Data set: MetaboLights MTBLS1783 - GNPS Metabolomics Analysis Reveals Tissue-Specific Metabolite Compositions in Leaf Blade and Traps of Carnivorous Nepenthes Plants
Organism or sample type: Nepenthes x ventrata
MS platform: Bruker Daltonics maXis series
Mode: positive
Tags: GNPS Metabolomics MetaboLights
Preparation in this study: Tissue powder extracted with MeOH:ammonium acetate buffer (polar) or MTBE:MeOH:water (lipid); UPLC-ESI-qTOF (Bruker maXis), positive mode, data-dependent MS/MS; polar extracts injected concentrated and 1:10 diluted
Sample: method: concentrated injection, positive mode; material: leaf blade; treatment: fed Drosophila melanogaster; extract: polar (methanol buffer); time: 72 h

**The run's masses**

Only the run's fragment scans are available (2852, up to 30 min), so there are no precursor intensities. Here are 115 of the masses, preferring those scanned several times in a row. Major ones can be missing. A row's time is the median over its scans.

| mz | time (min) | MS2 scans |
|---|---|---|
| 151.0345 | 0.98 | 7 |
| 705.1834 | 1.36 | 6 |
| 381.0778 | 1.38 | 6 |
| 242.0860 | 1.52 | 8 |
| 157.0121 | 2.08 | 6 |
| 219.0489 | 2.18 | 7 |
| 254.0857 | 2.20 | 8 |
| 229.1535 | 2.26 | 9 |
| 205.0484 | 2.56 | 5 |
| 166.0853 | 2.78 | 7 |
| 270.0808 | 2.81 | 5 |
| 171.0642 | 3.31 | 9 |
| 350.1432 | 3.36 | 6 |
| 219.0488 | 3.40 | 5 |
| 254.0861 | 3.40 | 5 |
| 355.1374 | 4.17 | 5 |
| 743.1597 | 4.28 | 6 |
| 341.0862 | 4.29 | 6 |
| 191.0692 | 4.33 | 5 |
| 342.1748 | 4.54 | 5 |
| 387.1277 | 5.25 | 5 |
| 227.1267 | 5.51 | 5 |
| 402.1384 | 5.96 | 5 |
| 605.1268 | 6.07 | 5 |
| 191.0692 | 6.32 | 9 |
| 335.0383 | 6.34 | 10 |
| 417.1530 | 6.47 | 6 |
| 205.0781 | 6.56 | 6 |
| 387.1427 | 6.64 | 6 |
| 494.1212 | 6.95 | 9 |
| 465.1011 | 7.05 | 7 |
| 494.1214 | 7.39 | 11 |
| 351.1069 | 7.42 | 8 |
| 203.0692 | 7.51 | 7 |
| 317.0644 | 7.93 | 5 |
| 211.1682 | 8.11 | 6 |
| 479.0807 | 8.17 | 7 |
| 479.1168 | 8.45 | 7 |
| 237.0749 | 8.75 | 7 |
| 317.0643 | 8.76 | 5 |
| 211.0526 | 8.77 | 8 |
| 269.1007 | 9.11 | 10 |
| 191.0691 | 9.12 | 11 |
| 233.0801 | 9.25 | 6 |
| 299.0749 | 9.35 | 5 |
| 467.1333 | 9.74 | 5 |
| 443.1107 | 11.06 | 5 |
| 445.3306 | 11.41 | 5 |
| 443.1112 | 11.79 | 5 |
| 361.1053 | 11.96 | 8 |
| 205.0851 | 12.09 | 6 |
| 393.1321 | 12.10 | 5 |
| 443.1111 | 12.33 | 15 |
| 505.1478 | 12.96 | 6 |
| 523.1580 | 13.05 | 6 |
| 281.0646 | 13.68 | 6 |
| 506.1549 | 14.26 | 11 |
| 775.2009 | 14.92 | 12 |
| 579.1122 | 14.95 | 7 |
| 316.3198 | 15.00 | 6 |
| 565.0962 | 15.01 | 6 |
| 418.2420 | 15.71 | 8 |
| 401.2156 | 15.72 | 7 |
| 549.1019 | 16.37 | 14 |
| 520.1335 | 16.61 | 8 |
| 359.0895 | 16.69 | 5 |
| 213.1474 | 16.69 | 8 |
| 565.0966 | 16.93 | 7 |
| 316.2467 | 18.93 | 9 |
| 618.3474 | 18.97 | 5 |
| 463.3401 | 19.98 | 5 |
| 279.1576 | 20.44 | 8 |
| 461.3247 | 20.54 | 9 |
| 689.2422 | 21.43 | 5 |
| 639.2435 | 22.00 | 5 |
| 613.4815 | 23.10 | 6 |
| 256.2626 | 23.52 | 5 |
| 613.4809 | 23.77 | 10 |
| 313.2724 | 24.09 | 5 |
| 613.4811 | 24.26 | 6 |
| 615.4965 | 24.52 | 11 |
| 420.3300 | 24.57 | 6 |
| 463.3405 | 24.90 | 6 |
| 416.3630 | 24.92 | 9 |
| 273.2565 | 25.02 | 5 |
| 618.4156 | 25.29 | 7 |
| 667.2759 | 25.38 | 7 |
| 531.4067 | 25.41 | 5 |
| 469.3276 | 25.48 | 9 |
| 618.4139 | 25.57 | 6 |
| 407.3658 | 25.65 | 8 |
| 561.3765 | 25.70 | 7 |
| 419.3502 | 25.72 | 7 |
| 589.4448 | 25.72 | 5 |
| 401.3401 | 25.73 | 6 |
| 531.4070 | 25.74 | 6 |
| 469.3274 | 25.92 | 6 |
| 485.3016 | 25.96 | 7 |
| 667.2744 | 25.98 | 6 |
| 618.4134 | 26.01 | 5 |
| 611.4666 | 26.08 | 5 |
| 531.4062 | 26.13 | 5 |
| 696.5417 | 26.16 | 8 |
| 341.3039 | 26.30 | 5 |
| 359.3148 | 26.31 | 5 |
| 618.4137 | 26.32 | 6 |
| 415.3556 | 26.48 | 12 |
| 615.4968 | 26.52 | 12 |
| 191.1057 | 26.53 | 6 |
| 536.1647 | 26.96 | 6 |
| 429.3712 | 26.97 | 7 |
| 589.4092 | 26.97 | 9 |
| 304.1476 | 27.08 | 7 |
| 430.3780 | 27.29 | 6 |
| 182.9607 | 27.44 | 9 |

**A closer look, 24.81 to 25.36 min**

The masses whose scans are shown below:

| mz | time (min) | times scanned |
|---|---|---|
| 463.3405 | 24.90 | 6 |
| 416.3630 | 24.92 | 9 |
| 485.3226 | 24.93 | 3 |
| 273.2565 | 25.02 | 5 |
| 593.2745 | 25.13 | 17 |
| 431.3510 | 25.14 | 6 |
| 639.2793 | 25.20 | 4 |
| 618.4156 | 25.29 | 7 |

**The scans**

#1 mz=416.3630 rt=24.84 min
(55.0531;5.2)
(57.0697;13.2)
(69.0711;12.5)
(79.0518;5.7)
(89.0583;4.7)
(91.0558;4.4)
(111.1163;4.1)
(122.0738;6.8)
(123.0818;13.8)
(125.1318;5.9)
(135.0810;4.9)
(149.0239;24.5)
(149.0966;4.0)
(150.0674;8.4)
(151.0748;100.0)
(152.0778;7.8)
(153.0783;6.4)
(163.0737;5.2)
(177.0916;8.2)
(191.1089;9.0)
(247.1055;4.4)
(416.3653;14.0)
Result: Low-mass fragments fit 125.1318 C9H17+, 57.0697 C4H9+, 55.0531 C4H7+. No confident formula. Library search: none.

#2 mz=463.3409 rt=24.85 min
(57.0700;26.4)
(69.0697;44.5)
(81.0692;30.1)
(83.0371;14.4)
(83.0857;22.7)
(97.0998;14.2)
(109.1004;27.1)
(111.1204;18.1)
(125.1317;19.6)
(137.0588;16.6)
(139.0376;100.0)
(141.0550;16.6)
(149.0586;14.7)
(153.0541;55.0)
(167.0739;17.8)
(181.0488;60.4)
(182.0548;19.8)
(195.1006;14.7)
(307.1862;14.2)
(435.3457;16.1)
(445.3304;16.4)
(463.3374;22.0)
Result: Ion formula C28H47O5+; adduct and structure open.
Annotated peaks:
- 57.0700 = C4H9+
- 69.0697 = C5H9+
- 81.0692 = C6H9+
- 83.0857 = C6H11+
- 109.1004 = C8H13+
- 125.1317 = C9H17+
- 137.0588 = C8H9O2+
- 141.0550 = C7H9O3+
- 149.0586 = C9H9O2+
- 153.0541 = C8H9O3+
- 181.0488 = C9H9O4+
- 195.1006 = C11H15O3+
- 435.3457 = C27H47O4+ (CO lost)
- 445.3304 = C28H45O4+ (H2O lost)
- 463.3374 = C28H47O5+ (precursor)

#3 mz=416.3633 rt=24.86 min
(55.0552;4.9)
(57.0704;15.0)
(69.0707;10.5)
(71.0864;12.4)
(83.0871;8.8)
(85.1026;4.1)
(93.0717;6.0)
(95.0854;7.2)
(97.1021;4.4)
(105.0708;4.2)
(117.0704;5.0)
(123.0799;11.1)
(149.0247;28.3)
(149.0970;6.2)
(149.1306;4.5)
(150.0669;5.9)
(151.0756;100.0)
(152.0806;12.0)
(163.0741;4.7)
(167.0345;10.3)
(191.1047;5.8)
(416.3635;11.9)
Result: Low-mass fragments fit 95.0854 C7H11+, 71.0864 C5H11+, 69.0707 C5H9+, 57.0704 C4H9+. No confident formula. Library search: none.

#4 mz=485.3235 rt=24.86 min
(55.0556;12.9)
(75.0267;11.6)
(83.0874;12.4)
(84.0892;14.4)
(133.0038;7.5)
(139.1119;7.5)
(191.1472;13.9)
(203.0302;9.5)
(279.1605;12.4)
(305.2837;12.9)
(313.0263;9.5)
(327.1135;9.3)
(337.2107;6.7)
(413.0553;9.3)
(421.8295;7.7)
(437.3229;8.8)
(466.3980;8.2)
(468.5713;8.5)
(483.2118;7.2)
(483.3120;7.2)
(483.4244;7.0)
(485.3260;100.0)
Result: Tentative composition C28H46NaO5+. Another ion of the same compound would help confirm this.

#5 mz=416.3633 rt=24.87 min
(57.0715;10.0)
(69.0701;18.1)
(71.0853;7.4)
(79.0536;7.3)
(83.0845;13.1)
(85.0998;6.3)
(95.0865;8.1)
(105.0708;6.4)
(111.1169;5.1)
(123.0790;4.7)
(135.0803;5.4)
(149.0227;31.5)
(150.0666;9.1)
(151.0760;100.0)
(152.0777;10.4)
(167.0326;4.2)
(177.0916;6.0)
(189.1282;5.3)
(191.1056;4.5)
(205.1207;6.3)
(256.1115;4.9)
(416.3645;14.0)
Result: Low-mass fragments fit 151.0760 C9H11O2+, 111.1169 C8H15+, 83.0845 C6H11+, 79.0536 C6H7+, 71.0853 C5H11+, 69.0701 C5H9+. No confident formula. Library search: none.

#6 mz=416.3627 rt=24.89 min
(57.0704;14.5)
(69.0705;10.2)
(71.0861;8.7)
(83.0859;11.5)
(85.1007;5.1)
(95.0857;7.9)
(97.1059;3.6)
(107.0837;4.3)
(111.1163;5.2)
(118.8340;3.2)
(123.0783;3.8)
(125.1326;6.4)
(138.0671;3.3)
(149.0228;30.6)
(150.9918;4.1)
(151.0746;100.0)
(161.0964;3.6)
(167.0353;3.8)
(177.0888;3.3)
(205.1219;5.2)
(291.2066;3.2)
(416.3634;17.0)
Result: Low-mass fragments fit 125.1326 C9H17+, 111.1163 C8H15+, 95.0857 C7H11+, 85.1007 C6H13+, 83.0859 C6H11+, 71.0861 C5H11+, 69.0705 C5H9+, 57.0704 C4H9+. No confident formula. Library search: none.

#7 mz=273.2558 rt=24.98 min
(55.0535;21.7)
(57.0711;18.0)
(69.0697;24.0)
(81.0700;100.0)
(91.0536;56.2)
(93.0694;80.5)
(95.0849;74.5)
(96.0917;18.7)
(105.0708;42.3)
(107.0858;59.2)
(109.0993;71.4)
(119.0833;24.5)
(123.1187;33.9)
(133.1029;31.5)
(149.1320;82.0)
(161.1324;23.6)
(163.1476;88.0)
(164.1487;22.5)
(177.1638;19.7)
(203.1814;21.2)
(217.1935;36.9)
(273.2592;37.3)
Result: Ion formula C20H33+; adduct and structure open.
Annotated peaks:
- 55.0535 = C4H7+
- 69.0697 = C5H9+
- 81.0700 = C6H9+
- 91.0536 = C7H7+
- 93.0694 = C7H9+
- 95.0849 = C7H11+
- 107.0858 = C8H11+
- 149.1320 = C11H17+
- 161.1324 = C12H17+
- 163.1476 = C12H19+
- 177.1638 = C13H21+ (C7H12 lost)
- 217.1935 = C16H25+ (C4H8 lost)
- 273.2592 = C20H33+ (precursor)

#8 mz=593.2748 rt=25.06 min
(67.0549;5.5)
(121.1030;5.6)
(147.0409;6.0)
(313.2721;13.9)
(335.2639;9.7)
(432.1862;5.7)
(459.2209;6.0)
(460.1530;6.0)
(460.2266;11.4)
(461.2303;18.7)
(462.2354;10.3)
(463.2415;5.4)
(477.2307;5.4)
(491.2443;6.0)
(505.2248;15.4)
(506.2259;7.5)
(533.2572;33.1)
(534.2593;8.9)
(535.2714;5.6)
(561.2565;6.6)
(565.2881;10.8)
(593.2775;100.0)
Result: Tentative composition C35H37N4O5+. This scan alone may not settle the call.

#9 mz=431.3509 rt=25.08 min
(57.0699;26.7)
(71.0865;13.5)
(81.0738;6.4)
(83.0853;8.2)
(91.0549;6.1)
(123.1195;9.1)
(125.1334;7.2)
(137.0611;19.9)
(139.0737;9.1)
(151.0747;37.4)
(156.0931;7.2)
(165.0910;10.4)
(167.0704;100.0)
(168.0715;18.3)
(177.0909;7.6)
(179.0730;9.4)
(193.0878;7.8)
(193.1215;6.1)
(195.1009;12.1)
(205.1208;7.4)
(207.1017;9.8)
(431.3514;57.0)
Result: Ion formula C28H47O3+; adduct and structure open. This scan alone may not settle the call.
Annotated peaks:
- 57.0699 = C4H9+
- 83.0853 = C6H11+
- 91.0549 = C7H7+
- 151.0747 = C9H11O2+
- 165.0910 = C10H13O2+
- 167.0704 = C9H11O3+
- 177.0909 = C11H13O2+
- 193.1215 = C12H17O2+
- 195.1009 = C11H15O3+
- 205.1208 = C13H17O2+
- 207.1017 = C12H15O3+
- 431.3514 = C28H47O3+ (precursor)

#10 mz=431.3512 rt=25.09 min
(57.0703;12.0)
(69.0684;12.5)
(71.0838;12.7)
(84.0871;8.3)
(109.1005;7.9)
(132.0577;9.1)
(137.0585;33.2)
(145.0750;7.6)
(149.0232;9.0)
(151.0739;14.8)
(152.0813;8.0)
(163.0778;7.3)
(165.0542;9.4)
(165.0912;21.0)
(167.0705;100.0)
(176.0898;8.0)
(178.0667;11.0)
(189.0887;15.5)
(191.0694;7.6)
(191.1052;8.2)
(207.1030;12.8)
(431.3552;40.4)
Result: Ion formula C28H47O3+; adduct and structure open. This scan alone may not settle the call.
Annotated peaks:
- 57.0703 = C4H9+
- 109.1005 = C8H13+
- 137.0585 = C8H9O2+
- 149.0232 = C8H5O3+
- 165.0542 = C9H9O3+
- 165.0912 = C10H13O2+
- 167.0705 = C9H11O3+
- 191.0694 = C11H11O3+
- 191.1052 = C12H15O2+
- 431.3552 = C28H47O3+ (precursor)

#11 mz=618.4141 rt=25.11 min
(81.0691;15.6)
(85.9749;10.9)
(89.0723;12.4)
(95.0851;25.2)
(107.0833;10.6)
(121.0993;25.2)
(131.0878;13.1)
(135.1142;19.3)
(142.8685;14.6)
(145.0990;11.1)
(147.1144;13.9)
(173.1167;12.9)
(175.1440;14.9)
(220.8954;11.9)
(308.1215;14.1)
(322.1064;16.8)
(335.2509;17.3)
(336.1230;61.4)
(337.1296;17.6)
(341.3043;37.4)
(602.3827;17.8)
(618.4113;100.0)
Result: Low-mass fragments fit 95.0851 C7H11+, 81.0691 C6H9+. No confident formula. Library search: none.

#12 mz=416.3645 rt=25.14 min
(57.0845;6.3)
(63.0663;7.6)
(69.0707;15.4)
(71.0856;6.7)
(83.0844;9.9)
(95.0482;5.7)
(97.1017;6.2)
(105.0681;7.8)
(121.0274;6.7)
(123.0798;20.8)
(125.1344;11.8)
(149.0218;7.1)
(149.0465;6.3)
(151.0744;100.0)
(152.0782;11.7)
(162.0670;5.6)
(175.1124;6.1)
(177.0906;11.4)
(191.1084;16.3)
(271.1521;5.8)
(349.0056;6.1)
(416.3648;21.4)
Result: Low-mass fragments fit 97.1017 C7H13+, 83.0844 C6H11+, 71.0856 C5H11+, 69.0707 C5H9+. No confident formula. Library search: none.

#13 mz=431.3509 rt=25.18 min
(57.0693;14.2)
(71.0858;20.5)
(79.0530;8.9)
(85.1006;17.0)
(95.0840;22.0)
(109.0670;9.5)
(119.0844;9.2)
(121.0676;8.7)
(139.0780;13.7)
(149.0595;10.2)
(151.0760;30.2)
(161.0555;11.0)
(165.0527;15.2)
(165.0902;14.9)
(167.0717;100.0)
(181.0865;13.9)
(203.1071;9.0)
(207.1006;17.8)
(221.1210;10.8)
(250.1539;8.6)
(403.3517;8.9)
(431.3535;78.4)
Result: Tentative composition C28H47O3+. This scan alone may not settle the call.

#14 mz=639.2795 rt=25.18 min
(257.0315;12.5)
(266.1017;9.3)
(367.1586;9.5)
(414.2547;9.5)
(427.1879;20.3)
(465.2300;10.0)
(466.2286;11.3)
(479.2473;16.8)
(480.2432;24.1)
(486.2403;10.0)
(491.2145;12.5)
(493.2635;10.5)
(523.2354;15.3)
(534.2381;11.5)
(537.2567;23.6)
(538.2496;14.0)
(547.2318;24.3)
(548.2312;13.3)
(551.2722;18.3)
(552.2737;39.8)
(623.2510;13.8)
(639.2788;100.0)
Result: Tentative composition C36H39N4O7+. Another ion of the same compound would help confirm this.
Annotated peaks:
- 266.1017 = C13H16NO5+
- 367.1586 = C16H23N4O6+
- 414.2547 = C27H32N3O+
- 466.2286 = C33H28N3+
- 480.2432 = C34H30N3+
- 491.2145 = C28H31N2O6+
- 523.2354 = C31H31N4O4+
- 534.2381 = C33H32N3O4+
- 547.2318 = C33H31N4O4+ (C3H8O3 lost)
- 548.2312 = C34H32N2O5+•
- 552.2737 = C35H38NO5+ (CHN3O2 lost)
- 623.2510 = C35H35N4O7+ (CH4 lost)
- 639.2788 = C36H39N4O7+ (precursor)

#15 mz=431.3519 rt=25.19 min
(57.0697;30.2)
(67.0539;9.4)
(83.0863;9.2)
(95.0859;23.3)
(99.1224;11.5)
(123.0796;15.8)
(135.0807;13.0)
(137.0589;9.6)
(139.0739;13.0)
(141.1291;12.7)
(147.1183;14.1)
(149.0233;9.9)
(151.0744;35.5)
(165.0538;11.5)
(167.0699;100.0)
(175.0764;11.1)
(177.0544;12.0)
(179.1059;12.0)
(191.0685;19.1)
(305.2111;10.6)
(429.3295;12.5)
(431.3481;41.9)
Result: Tentative composition C28H47O3+. This scan alone may not settle the call.
Annotated peaks:
- 57.0697 = C4H9+
- 67.0539 = C5H7+
- 83.0863 = C6H11+
- 95.0859 = C7H11+
- 123.0796 = C8H11O+
- 135.0807 = C9H11O+
- 137.0589 = C8H9O2+
- 149.0233 = C8H5O3+
- 151.0744 = C9H11O2+
- 165.0538 = C9H9O3+
- 167.0699 = C9H11O3+
- 177.0544 = C10H9O3+
- 179.1059 = C11H15O2+
- 305.2111 = C19H29O3+
- 431.3481 = C28H47O3+ (precursor)

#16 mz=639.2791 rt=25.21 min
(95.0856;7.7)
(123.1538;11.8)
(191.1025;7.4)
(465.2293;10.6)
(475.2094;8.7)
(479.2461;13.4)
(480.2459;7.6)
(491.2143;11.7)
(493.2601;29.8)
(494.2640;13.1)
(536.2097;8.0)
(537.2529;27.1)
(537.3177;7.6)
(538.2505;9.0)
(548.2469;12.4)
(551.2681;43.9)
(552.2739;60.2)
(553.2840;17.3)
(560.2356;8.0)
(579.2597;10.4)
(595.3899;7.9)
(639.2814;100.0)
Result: Tentative composition C36H39N4O7+.
Annotated peaks:
- 95.0856 = C7H11+
- 191.1025 = C7H15N2O4+
- 480.2459 = C27H34N3O5+
- 491.2143 = C28H31N2O6+
- 537.2529 = C34H35NO5+•
- 551.2681 = C35H37NO5+•
- 552.2739 = C35H38NO5+ (CHN3O2 lost)
- 553.2840 = C35H39NO5+•
- 560.2356 = C31H34N3O7+ (C5H5N lost)
- 579.2597 = C34H35N4O5+ (C2H4O2 lost)
- 639.2814 = C36H39N4O7+ (precursor)

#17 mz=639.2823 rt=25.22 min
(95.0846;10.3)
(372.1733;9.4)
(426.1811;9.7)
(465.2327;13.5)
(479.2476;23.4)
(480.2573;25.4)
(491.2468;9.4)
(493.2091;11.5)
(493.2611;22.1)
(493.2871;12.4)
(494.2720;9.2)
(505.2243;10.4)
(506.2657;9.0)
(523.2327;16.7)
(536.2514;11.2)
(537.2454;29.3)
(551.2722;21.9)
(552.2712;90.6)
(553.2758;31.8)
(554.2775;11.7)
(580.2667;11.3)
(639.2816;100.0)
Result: Low-mass fragments fit 95.0846 C7H11+. No confident formula. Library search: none.

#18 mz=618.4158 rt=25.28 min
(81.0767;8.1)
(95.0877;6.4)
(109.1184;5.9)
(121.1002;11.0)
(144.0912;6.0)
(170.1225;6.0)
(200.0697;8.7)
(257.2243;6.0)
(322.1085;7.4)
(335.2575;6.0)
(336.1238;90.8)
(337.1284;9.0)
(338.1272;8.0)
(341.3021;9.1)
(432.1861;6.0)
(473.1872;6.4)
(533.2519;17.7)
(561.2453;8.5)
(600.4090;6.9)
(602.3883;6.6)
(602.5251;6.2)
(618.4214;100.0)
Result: Low-mass fragments fit 121.1002 C9H13+. No confident formula. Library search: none.

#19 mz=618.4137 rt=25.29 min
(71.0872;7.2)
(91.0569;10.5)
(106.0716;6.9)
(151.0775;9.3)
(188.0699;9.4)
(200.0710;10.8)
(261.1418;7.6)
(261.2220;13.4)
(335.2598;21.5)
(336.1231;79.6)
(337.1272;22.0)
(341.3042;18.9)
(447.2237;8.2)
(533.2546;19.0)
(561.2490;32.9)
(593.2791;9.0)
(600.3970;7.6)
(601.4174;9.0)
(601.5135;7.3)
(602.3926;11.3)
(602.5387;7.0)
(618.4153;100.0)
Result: No confident formula. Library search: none.

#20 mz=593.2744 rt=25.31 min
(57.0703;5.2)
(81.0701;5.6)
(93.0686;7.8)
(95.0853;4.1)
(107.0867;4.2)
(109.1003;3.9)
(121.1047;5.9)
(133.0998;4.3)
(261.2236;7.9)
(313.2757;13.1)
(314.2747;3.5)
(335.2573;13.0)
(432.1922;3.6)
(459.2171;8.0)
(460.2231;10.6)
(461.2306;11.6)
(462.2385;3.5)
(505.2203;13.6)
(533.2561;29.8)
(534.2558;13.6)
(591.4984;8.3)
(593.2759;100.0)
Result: Tentative composition C35H37N4O5+.
Annotated peaks:
- 57.0703 = C4H9+
- 81.0701 = C6H9+
- 95.0853 = C7H11+
- 109.1003 = C8H13+
- 460.2231 = C27H30N3O4+
- 462.2385 = C27H32N3O4+
- 505.2203 = C31H29N4O3+ (C4H8O2 lost)
- 533.2561 = C33H33N4O3+ (C2H4O2 lost)
- 593.2759 = C35H37N4O5+ (precursor)

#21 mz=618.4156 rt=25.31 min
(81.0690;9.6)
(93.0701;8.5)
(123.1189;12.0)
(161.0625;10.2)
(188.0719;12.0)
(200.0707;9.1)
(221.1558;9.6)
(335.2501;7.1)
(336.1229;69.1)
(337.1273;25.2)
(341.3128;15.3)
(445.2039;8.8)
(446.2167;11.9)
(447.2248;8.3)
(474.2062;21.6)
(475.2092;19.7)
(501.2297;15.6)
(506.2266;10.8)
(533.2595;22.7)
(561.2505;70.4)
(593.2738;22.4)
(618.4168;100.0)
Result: Low-mass fragments fit 93.0701 C7H9+, 81.0690 C6H9+. No confident formula. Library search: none.

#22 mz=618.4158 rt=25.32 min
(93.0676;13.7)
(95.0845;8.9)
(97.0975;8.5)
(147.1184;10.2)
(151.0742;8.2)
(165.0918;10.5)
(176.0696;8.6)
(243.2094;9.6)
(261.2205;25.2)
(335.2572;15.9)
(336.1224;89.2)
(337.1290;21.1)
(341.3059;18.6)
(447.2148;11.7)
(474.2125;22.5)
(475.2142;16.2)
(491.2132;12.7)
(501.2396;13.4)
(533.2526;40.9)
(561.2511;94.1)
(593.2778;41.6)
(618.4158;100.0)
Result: No confident formula. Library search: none.

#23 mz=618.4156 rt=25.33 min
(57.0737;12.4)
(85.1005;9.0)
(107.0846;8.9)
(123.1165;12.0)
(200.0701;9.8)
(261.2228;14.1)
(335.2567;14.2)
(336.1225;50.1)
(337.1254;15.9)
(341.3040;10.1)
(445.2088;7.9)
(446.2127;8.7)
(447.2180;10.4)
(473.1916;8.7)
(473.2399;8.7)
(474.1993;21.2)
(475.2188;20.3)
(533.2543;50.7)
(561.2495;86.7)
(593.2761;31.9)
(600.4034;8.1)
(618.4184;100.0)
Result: Low-mass fragments fit 123.1165 C9H15+, 107.0846 C8H11+, 85.1005 C6H13+. No confident formula. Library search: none.

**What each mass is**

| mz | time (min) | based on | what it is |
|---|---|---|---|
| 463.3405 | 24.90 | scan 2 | C28H47O5+ |
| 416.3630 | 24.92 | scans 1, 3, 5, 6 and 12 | unknown |
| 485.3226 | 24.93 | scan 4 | tentatively C28H46NaO5+ |
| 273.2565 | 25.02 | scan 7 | C20H33+ |
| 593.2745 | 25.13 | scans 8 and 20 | tentatively C35H37N4O5+ |
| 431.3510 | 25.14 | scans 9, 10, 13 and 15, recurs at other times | probably C28H47O3+ (perhaps background, or a peak's tail) |
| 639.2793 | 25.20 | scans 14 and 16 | tentatively C36H39N4O7+ |
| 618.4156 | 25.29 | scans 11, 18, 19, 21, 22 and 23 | unknown |